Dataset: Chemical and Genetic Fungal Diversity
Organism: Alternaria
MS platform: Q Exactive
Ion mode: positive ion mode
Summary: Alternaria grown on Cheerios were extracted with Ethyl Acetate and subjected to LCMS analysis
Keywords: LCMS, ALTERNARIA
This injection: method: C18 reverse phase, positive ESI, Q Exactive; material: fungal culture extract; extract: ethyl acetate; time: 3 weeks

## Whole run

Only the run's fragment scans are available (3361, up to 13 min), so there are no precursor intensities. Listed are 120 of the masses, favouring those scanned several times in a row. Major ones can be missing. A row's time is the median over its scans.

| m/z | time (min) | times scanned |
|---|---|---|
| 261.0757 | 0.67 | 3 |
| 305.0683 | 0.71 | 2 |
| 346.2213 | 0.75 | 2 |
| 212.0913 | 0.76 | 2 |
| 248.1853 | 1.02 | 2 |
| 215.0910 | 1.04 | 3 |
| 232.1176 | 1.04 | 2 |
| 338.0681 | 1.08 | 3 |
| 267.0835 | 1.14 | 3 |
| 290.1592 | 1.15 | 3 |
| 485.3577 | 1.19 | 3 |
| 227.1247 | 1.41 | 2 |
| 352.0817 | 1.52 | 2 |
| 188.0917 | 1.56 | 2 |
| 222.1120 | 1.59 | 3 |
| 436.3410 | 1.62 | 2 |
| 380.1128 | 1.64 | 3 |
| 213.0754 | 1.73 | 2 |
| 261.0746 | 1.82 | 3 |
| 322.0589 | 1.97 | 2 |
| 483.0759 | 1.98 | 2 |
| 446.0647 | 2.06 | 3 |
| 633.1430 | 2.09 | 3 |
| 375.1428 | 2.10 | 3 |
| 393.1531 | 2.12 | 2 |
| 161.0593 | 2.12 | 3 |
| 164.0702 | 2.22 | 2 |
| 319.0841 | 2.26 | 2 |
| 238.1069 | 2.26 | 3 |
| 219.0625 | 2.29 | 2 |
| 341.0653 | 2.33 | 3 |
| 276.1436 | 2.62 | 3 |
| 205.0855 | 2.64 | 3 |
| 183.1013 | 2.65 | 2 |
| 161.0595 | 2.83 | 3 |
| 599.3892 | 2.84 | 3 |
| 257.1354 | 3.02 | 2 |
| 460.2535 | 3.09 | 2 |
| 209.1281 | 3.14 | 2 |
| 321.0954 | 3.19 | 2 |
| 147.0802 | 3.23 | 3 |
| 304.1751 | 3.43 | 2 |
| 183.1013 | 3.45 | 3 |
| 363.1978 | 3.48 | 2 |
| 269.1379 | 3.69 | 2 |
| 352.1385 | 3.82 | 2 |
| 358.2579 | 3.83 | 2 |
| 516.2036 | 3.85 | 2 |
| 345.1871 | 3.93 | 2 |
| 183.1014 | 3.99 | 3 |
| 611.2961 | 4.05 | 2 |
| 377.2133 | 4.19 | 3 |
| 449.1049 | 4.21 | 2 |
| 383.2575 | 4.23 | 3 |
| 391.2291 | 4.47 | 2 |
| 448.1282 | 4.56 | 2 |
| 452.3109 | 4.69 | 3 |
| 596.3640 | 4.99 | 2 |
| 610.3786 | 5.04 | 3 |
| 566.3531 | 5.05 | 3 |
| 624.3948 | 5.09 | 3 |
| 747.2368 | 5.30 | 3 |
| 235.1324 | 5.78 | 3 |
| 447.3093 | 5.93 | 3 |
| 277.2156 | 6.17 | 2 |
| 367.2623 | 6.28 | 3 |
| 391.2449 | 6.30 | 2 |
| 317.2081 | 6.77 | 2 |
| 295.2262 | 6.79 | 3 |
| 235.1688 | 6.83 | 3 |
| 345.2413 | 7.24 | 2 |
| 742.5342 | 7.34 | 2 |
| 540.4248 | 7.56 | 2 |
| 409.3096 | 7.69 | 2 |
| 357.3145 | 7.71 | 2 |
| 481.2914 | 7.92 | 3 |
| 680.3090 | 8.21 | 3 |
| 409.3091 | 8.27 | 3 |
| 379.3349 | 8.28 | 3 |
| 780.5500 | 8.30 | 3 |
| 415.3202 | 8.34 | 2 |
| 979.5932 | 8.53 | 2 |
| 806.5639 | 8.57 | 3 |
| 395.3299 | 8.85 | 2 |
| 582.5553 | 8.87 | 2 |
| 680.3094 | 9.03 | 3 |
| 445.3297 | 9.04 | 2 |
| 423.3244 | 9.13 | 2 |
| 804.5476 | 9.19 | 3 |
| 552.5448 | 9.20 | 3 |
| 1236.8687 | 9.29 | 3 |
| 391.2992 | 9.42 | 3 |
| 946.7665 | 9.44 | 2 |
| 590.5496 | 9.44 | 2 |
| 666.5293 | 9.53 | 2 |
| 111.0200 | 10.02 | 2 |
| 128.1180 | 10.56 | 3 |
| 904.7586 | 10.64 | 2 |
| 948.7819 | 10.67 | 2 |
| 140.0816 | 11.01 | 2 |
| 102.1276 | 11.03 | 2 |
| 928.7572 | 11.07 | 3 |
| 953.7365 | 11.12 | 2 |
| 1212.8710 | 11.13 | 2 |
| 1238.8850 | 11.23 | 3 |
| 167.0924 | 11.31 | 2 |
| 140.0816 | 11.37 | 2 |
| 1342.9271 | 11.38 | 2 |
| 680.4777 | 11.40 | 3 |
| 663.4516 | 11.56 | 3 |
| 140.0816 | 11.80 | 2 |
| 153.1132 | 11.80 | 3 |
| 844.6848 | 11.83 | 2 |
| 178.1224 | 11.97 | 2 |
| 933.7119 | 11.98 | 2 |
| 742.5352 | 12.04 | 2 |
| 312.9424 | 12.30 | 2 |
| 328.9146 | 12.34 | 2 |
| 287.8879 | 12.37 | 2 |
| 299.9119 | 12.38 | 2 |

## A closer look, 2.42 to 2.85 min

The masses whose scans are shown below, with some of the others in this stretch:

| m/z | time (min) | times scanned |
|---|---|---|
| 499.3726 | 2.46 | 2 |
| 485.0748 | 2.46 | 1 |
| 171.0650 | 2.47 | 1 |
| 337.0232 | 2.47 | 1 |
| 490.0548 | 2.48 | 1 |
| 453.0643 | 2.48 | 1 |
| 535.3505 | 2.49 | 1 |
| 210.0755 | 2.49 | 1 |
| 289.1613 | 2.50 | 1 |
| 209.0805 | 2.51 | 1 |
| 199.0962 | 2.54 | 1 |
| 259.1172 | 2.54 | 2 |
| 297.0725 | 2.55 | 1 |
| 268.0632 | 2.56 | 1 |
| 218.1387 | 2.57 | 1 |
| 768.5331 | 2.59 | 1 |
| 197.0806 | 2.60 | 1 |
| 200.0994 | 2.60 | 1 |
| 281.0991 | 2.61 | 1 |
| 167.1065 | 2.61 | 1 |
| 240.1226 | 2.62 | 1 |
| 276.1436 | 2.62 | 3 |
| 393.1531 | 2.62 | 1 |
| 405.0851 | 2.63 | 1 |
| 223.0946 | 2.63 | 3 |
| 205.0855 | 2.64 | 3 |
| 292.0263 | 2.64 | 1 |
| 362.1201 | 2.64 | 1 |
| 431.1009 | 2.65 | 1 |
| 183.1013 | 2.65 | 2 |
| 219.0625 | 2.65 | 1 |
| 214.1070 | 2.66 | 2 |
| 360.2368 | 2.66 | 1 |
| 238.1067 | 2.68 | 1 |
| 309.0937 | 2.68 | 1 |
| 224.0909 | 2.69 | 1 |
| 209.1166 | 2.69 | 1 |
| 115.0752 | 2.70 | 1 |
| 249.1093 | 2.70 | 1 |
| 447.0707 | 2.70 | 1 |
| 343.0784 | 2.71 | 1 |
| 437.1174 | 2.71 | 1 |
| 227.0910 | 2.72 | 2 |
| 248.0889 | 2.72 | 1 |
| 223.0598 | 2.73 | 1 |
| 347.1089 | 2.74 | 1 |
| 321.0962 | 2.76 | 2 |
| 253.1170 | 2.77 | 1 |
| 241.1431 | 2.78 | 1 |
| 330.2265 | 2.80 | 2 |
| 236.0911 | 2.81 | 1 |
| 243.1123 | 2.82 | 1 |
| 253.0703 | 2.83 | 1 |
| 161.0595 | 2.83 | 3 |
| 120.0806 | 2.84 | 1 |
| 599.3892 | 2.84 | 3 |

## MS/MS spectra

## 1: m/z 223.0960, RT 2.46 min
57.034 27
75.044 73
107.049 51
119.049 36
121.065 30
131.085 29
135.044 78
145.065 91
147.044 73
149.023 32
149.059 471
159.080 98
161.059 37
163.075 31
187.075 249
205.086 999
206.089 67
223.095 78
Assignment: C12H15O4+; most likely C12H14O4 as [M+H]+. No structure assigned.
Annotated peaks: 75.044 C3H7O2+; 107.049 C7H7O+; 135.044 C8H7O2+ (C4H8O2 lost); 145.065 C10H9O+ (C2H6O3 lost); 147.044 C9H7O2+ (C3H8O2 lost); 149.059 C9H9O2+ (C3H6O2 lost); 159.080 C11H11O+ (CH2O2 + H2O lost); 187.075 C12H11O2+ (2 H2O lost); 205.086 C12H13O3+ (H2O lost); 223.095 precursor

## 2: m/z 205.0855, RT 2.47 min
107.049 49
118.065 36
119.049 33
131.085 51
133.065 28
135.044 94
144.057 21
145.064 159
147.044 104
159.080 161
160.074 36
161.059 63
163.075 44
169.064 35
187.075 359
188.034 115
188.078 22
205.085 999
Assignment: Composition C12H13O3+; not identified further.
Annotated peaks: 107.049 C7H7O+ (C5H6O2 lost); 119.049 C8H7O+ (C4H6O2 lost); 131.085 C10H11+ (C2H2O3 lost); 133.065 C9H9O+ (C3H4O2 lost); 135.044 C8H7O2+ (C4H6O lost); 145.064 C10H9O+ (C2H4O2 lost); 147.044 C9H7O2+ (C3H6O lost); 159.080 C11H11O+ (CH2O2 lost); 161.059 C10H9O2+ (C2H4O lost); 163.075 C10H11O2+ (C2H2O lost); 169.064 C12H9O+ (2 H2O lost); 187.075 C12H11O2+ (H2O lost); 205.085 precursor

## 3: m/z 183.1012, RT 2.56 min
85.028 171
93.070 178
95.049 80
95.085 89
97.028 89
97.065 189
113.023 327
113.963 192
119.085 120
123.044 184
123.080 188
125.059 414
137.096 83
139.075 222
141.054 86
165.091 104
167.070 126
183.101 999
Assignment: Composition C10H15O3+; not identified further.
Annotated peaks: 85.028 C4H5O2+ (C6H10O lost); 93.070 C7H9+ (C3H6O3 lost); 95.049 C6H7O+ (C4H8O2 lost); 95.085 C7H11+ (C3H4O3 lost); 97.028 C5H5O2+ (C5H10O lost); 97.065 C6H9O+ (C4H6O2 lost); 113.023 C5H5O3+ (C5H10 lost); 119.085 C9H11+ (CH2O2 + H2O lost); 123.044 C7H7O2+ (C3H8O lost); 123.080 C8H11O+ (C2H4O2 lost); 125.059 C7H9O2+ (C3H6O lost); 137.096 C9H13O+ (CH2O2 lost); 139.075 C8H11O2+ (C2H4O lost); 141.054 C7H9O3+ (C3H6 lost); 165.091 C10H13O2+ (H2O lost); 167.070 C9H11O3+ (CH4 lost); 183.101 precursor

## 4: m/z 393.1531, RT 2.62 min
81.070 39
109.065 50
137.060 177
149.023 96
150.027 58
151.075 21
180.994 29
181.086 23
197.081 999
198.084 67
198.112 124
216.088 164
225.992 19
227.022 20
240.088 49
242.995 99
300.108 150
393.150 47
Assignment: Best ion formula, uncertain: C20H25O8+.
Annotated peaks: 109.065 C7H9O+; 137.060 C8H9O2+; 149.023 C8H5O3+; 197.081 C10H13O4+; 393.150 precursor

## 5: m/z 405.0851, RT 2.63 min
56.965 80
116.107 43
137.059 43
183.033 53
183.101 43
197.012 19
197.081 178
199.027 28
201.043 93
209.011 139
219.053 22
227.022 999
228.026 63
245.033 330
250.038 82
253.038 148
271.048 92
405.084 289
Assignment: Ranked ion formulas (unconfirmed): C17H17N4O6S+, score 0.50. If right, neutral C17H16N4O6S, [M+H]+. Under C17H17N4O6S+: assigned product ions: 271.048 C9H11N4O4S+, 253.038 C9H9N4O3S+, 250.038 C8H12NO6S+, 245.033 C7H9N4O4S+, 227.022 C7H7N4O3S+, 209.011 C6H9O6S+, 197.081 C10H13O4+, 137.059 C8H9O2+.

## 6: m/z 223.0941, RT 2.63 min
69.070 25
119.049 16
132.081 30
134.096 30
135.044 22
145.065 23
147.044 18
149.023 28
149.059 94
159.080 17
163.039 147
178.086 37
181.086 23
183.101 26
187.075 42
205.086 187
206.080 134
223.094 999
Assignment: Best ion formula, uncertain: C10H16NaO4+. This scan alone may not settle the call.

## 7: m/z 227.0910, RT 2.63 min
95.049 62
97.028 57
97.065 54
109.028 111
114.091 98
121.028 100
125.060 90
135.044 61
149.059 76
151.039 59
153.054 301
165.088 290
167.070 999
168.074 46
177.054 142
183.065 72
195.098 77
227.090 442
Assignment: C11H15O5+; most likely C11H14O5 as [M+H]+. No structure assigned.
Ranked candidates for C11H14O5 [M+H]+: Sarracenin, COC(=O)C1=COC2OC3CC1C2C(C)O3: 0.18; COC(=O)C1=COC(C)C2COC(=O)CC12: 0.06; COC(=O)C1=COC2OC3OC(C)CC2C13: 0.04; not listed: 0.72
Annotated peaks: 95.049 C6H7O+; 97.028 C5H5O2+; 97.065 C6H9O+; 109.028 C6H5O2+; 121.028 C7H5O2+; 125.060 C7H9O2+; 135.044 C8H7O2+ (C3H8O3 lost); 149.059 C9H9O2+ (C2H6O3 lost); 151.039 C8H7O3+ (C3H8O2 lost); 153.054 C8H9O3+ (C3H6O2 lost); 167.070 C9H11O3+ (C2H4O2 lost); 177.054 C10H9O3+; 183.065 C9H11O4+ (C2H4O lost); 227.090 precursor

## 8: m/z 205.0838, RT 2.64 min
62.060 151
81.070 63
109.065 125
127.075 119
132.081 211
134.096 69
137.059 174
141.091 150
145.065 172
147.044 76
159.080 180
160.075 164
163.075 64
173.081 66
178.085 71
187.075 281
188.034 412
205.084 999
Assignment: Best ion formula, uncertain: C10H14NaO3+. This scan alone may not settle the call.

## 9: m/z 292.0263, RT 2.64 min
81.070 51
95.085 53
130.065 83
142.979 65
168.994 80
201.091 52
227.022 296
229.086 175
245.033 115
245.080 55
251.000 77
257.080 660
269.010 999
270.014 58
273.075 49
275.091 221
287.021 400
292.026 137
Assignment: Small ions: 130.065 C9H8N+, 81.070 C6H9+.

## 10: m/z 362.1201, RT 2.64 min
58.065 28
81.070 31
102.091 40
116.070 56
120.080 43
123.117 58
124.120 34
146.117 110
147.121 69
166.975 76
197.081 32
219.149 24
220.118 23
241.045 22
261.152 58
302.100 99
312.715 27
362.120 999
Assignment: Best ion formula, uncertain: C16H21NNaO7+. This ion alone may not settle the call.
Annotated peaks: 58.065 C3H8N+; 81.070 C6H9+; 102.091 C5H12NO+; 116.070 C5H10NO2+; 120.080 C8H10N+; 123.117 C9H15+; 146.117 C7H16NO2+; 197.081 C10H13O4+; 220.118 C9H18NO5+; 302.100 C14H17NNaO5+ (C2H4O2 lost); 362.120 precursor

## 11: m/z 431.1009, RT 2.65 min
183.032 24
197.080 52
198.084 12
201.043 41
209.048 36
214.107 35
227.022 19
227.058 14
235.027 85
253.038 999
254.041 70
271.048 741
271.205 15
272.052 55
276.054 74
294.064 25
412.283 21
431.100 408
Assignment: Ranked ion formulas (unconfirmed): C19H19N4O6S+, score 0.59. If right, neutral C19H18N4O6S, [M+H]+. Under C19H19N4O6S+: assigned product ions: 276.054 C10H14NO6S+, 271.048 C9H11N4O4S+, 253.038 C9H9N4O3S+, 235.027 C8H11O6S+, 197.080 C10H13O4+.

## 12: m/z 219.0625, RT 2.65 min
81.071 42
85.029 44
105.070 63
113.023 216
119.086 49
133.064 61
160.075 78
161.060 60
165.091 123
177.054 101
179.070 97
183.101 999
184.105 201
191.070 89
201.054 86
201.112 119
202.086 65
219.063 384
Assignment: C10H12NaO4+; most likely C10H12O4 as [M+Na]+. No structure assigned. Some main peaks are unassigned, so the spectrum may be mixed.

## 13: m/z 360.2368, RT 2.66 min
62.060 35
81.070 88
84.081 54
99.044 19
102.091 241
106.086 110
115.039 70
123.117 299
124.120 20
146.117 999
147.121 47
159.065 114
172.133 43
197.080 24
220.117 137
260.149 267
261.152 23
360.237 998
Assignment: C18H34NO6+; most likely C18H33NO6 as [M+H]+. No structure assigned.
Ranked candidates for C18H33NO6 [M+H]+: COC(=O)CCC(=O)OC1CC(C)(C)N(OCC(C)(C)O)C(C)(C)C1: 0.04; CC(C)(O)CON1C(C)(C)CC(OC(=O)CCCC(=O)O)CC1(C)C: 0.03; CC1(C)CC(O)CC(C)(C)N1CCOCCOC(=O)CCCC(=O)O (in silico): 0.03; not listed: 0.90
Annotated peaks: 81.070 C6H9+; 84.081 C5H10N+; 102.091 C5H12NO+; 106.086 C4H12NO2+; 115.039 C5H7O3+; 123.117 C9H15+; 146.117 C7H16NO2+; 159.065 C7H11O4+; 172.133 C9H18NO2+; 220.117 C9H18NO5+; 260.149 C12H22NO5+; 360.237 precursor

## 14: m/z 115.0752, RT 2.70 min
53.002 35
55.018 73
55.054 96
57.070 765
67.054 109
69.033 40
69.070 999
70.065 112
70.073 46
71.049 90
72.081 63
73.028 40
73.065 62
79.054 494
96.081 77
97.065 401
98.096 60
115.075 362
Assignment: Losses from the precursor: H2O to 97.065, 2 H2O to 79.054, CH2O2 to 69.070. Small ions: 97.065 C6H9O+, 73.065 C4H9O+, 71.049 C4H7O+, 70.065 C4H8N+, 69.070 C5H9+, 67.054 C5H7+, 57.070 C4H9+, 55.054 C4H7+, 55.018 C3H3O+.

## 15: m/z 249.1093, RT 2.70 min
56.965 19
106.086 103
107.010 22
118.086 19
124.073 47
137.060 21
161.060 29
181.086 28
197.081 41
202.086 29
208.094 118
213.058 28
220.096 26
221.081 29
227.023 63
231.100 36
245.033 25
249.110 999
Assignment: Composition C12H18NaO4+; not identified further. This ion alone may not settle the call.

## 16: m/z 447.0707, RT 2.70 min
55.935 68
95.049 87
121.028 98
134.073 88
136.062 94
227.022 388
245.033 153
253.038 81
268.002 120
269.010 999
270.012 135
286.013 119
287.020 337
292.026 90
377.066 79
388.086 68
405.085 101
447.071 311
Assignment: Small ions: 136.062 C5H6N5+, 95.049 C6H7O+.

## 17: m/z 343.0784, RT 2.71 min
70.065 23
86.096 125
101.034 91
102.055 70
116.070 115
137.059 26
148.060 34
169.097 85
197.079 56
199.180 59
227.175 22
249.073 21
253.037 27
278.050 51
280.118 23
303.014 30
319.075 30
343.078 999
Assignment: Small ions: 169.097 C8H13N2O2+, 116.070 C5H10NO2+, 102.055 C4H8NO2+, 101.034 C3H5N2O2+, 86.096 C5H12N+, 70.065 C4H8N+. Possible markers: 86.096 (leucine or isoleucine immonium), 70.065 (proline immonium).

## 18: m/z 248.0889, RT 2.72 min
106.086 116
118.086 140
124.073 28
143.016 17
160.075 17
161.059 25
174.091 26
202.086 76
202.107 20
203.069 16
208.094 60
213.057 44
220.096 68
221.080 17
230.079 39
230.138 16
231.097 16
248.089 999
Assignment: C11H15NNaO4+; most likely C11H15NO4 as [M+Na]+. No structure assigned.
Annotated peaks: 106.086 C4H12NO2+; 118.086 C5H12NO2+; 124.073 C5H11NNaO+; 160.075 C10H10NO+; 161.059 C10H9O2+; 174.091 C11H12NO+; 230.079 C11H13NNaO3+ (H2O lost); 248.089 precursor

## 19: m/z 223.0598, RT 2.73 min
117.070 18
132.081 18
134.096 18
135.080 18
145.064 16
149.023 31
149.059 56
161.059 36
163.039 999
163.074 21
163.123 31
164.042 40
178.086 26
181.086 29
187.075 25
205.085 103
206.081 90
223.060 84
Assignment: C11H11O5+; most likely C11H10O5 as [M+H]+. No structure assigned.
Ranked candidates for C11H10O5 [M+H]+: 2-(5-methoxy-3-oxo-1H-2-benzofuran-1-yl)acetic acid, COc1ccc2c(c1)C(=O)OC2CC(=O)O: 0.06; 2-(7-hydroxy-2-oxo-3,4-dihydrochromen-4-yl)acetic acid, O=C(O)CC1CC(=O)Oc2cc(O)ccc21: 0.05; not listed: 0.89
Annotated peaks: 149.059 C9H9O2+ (C2H2O3 lost); 163.039 C9H7O3+ (C2H4O2 lost); 223.060 precursor

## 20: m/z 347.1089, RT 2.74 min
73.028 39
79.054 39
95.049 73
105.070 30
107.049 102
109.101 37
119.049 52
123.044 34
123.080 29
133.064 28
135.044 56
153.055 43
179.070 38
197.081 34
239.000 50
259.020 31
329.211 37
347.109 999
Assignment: Best ion formula, uncertain: C16H20NaO7+.
Annotated peaks: 73.028 C3H5O2+; 79.054 C6H7+; 95.049 C6H7O+; 105.070 C8H9+; 107.049 C7H7O+; 109.101 C8H13+; 119.049 C8H7O+; 123.044 C7H7O2+; 123.080 C8H11O+; 133.064 C9H9O+; 135.044 C8H7O2+; 153.055 C8H9O3+; 179.070 C10H11O3+; 197.081 C10H13O4+; 259.020 C11H8NaO6+ (C5H12O lost); 347.109 precursor

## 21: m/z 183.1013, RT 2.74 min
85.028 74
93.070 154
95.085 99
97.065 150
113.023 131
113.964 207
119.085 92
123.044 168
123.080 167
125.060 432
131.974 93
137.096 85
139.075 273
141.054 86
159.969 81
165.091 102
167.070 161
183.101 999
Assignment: C10H15O3+; most likely C10H14O3 as [M+H]+. No structure assigned.
Annotated peaks: 85.028 C4H5O2+ (C6H10O lost); 93.070 C7H9+ (C3H6O3 lost); 95.085 C7H11+ (C3H4O3 lost); 97.065 C6H9O+ (C4H6O2 lost); 113.023 C5H5O3+ (C5H10 lost); 119.085 C9H11+ (CH2O2 + H2O lost); 123.044 C7H7O2+ (C3H8O lost); 123.080 C8H11O+ (C2H4O2 lost); 125.060 C7H9O2+ (C3H6O lost); 137.096 C9H13O+ (CH2O2 lost); 139.075 C8H11O2+ (C2H4O lost); 141.054 C7H9O3+ (C3H6 lost); 165.091 C10H13O2+ (H2O lost); 167.070 C9H11O3+ (CH4 lost); 183.101 precursor

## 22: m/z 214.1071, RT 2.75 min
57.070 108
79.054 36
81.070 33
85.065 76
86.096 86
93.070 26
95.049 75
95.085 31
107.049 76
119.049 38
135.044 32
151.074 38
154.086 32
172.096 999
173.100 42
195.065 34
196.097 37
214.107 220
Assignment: Composition C10H16NO4+; not identified further.
Annotated peaks: 57.070 C4H9+; 85.065 C5H9O+; 95.049 C6H7O+; 107.049 C7H7O+; 172.096 C8H14NO3+ (C2H2O lost); 214.107 precursor

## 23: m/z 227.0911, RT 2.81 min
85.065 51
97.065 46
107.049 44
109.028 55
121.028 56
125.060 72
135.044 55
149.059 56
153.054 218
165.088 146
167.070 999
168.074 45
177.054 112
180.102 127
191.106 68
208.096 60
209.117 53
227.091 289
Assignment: C11H15O5+; most likely C11H14O5 as [M+H]+. No structure assigned.
Ranked candidates for C11H14O5 [M+H]+: Sarracenin, COC(=O)C1=COC2OC3CC1C2C(C)O3: 0.17; COC(=O)C1=COC(C)C2COC(=O)CC12: 0.06; COC(=O)C1=COC2OC3OC(C)CC2C13: 0.04; not listed: 0.73
Annotated peaks: 85.065 C5H9O+; 97.065 C6H9O+; 107.049 C7H7O+; 109.028 C6H5O2+; 121.028 C7H5O2+; 125.060 C7H9O2+; 135.044 C8H7O2+ (C3H8O3 lost); 149.059 C9H9O2+ (C2H6O3 lost); 153.054 C8H9O3+ (C3H6O2 lost); 167.070 C9H11O3+ (C2H4O2 lost); 177.054 C10H9O3+; 227.091 precursor

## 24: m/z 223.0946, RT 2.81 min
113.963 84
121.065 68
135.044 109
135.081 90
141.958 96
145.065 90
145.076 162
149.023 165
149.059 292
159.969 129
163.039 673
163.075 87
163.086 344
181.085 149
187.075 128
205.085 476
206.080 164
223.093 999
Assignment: Best ion formula, uncertain: C10H16NaO4+. This scan alone may not settle the call.

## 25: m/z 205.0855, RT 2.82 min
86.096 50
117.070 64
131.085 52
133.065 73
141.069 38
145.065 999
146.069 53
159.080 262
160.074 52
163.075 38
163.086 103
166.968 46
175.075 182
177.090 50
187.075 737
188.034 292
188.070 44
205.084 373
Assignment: Composition C12H13O3+; not identified further.
Annotated peaks: 117.070 C9H9+ (C3H4O3 lost); 131.085 C10H11+ (C2H2O3 lost); 133.065 C9H9O+ (C3H4O2 lost); 145.065 C10H9O+ (C2H4O2 lost); 159.080 C11H11O+ (CH2O2 lost); 175.075 C11H11O2+ (CH2O lost); 177.090 C11H13O2+ (CO lost); 187.075 C12H11O2+ (H2O lost); 205.084 precursor

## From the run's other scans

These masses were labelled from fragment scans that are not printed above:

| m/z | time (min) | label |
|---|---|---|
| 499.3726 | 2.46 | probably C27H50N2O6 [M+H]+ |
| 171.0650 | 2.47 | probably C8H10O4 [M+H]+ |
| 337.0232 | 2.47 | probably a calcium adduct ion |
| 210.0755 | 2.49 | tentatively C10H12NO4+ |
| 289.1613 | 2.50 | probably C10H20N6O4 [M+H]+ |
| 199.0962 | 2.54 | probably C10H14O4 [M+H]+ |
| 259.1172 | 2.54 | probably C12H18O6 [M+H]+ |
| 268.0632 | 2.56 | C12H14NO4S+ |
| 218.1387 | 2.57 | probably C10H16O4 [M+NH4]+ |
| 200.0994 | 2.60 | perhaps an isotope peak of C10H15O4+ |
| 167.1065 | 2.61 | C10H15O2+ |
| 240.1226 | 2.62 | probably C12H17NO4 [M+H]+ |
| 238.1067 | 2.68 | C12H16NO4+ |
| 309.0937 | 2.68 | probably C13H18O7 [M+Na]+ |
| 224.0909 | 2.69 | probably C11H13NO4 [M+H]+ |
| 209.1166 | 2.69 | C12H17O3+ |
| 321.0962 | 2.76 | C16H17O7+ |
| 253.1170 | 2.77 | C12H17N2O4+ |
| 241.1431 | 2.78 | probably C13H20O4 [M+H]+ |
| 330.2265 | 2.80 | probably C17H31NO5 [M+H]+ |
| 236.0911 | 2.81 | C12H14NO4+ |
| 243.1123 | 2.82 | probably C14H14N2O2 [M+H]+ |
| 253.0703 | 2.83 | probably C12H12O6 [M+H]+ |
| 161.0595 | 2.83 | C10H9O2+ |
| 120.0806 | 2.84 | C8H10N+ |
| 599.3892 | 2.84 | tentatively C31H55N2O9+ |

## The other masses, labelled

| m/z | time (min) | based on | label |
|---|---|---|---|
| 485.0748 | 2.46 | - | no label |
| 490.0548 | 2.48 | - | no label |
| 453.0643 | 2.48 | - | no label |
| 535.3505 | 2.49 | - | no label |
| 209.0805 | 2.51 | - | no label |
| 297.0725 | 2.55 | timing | probably [M+K]+ of the molecule that gives 259.1172 (C12H18O6) |
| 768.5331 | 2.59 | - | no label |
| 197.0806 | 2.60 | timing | probably [M+H]+ of the molecule that gives 219.0625 (C10H12O4) |
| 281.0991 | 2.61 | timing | probably [M+Na]+ of the molecule that gives 259.1172 (C12H18O6) |
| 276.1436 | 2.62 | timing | probably [M+NH4]+ of the molecule that gives 259.1172 (C12H18O6) |
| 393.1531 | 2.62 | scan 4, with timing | probably [2M+H]+ of the molecule that gives 219.0625 (C10H12O4) |
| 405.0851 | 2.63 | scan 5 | no label |
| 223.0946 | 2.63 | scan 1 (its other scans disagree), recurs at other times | probably C12H14O4 [M+H]+ (perhaps background, or a peak's tail) |
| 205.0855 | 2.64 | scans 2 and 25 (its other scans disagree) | C12H13O3+ |
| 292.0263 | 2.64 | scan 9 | no label |
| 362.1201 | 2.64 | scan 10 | tentatively C16H21NNaO7+ |
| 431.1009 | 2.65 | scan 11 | no label |
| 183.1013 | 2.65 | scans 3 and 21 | probably C10H14O3 [M+H]+ |
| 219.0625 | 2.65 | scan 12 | probably C10H12O4 [M+Na]+ (the spectrum may be mixed) |
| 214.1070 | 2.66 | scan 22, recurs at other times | C10H16NO4+ (perhaps background, or a peak's tail) |
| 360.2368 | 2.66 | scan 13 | probably C18H33NO6 [M+H]+ |
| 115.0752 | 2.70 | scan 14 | no label |
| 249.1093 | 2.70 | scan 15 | probably C12H18NaO4+ |
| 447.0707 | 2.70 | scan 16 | no label |
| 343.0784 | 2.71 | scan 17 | no label |
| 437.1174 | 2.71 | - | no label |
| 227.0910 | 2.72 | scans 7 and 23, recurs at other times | probably C11H14O5 [M+H]+ (perhaps background, or a peak's tail) |
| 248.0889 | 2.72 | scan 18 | probably C11H15NO4 [M+Na]+ |
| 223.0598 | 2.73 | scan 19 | probably C11H10O5 [M+H]+ |
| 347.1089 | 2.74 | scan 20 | tentatively C16H20NaO7+ |

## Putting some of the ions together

- At 2.54 min, 4 masses probably come from one molecule, C12H18O6: 259.1172 [M+H]+, 281.0991 [M+Na]+, 276.1436 [M+NH4]+ and 297.0725 [M+K]+.
- At 2.65 min, 3 masses probably come from one molecule, C10H12O4: 219.0625 [M+Na]+, 197.0806 [M+H]+ and 393.1531 [2M+H]+.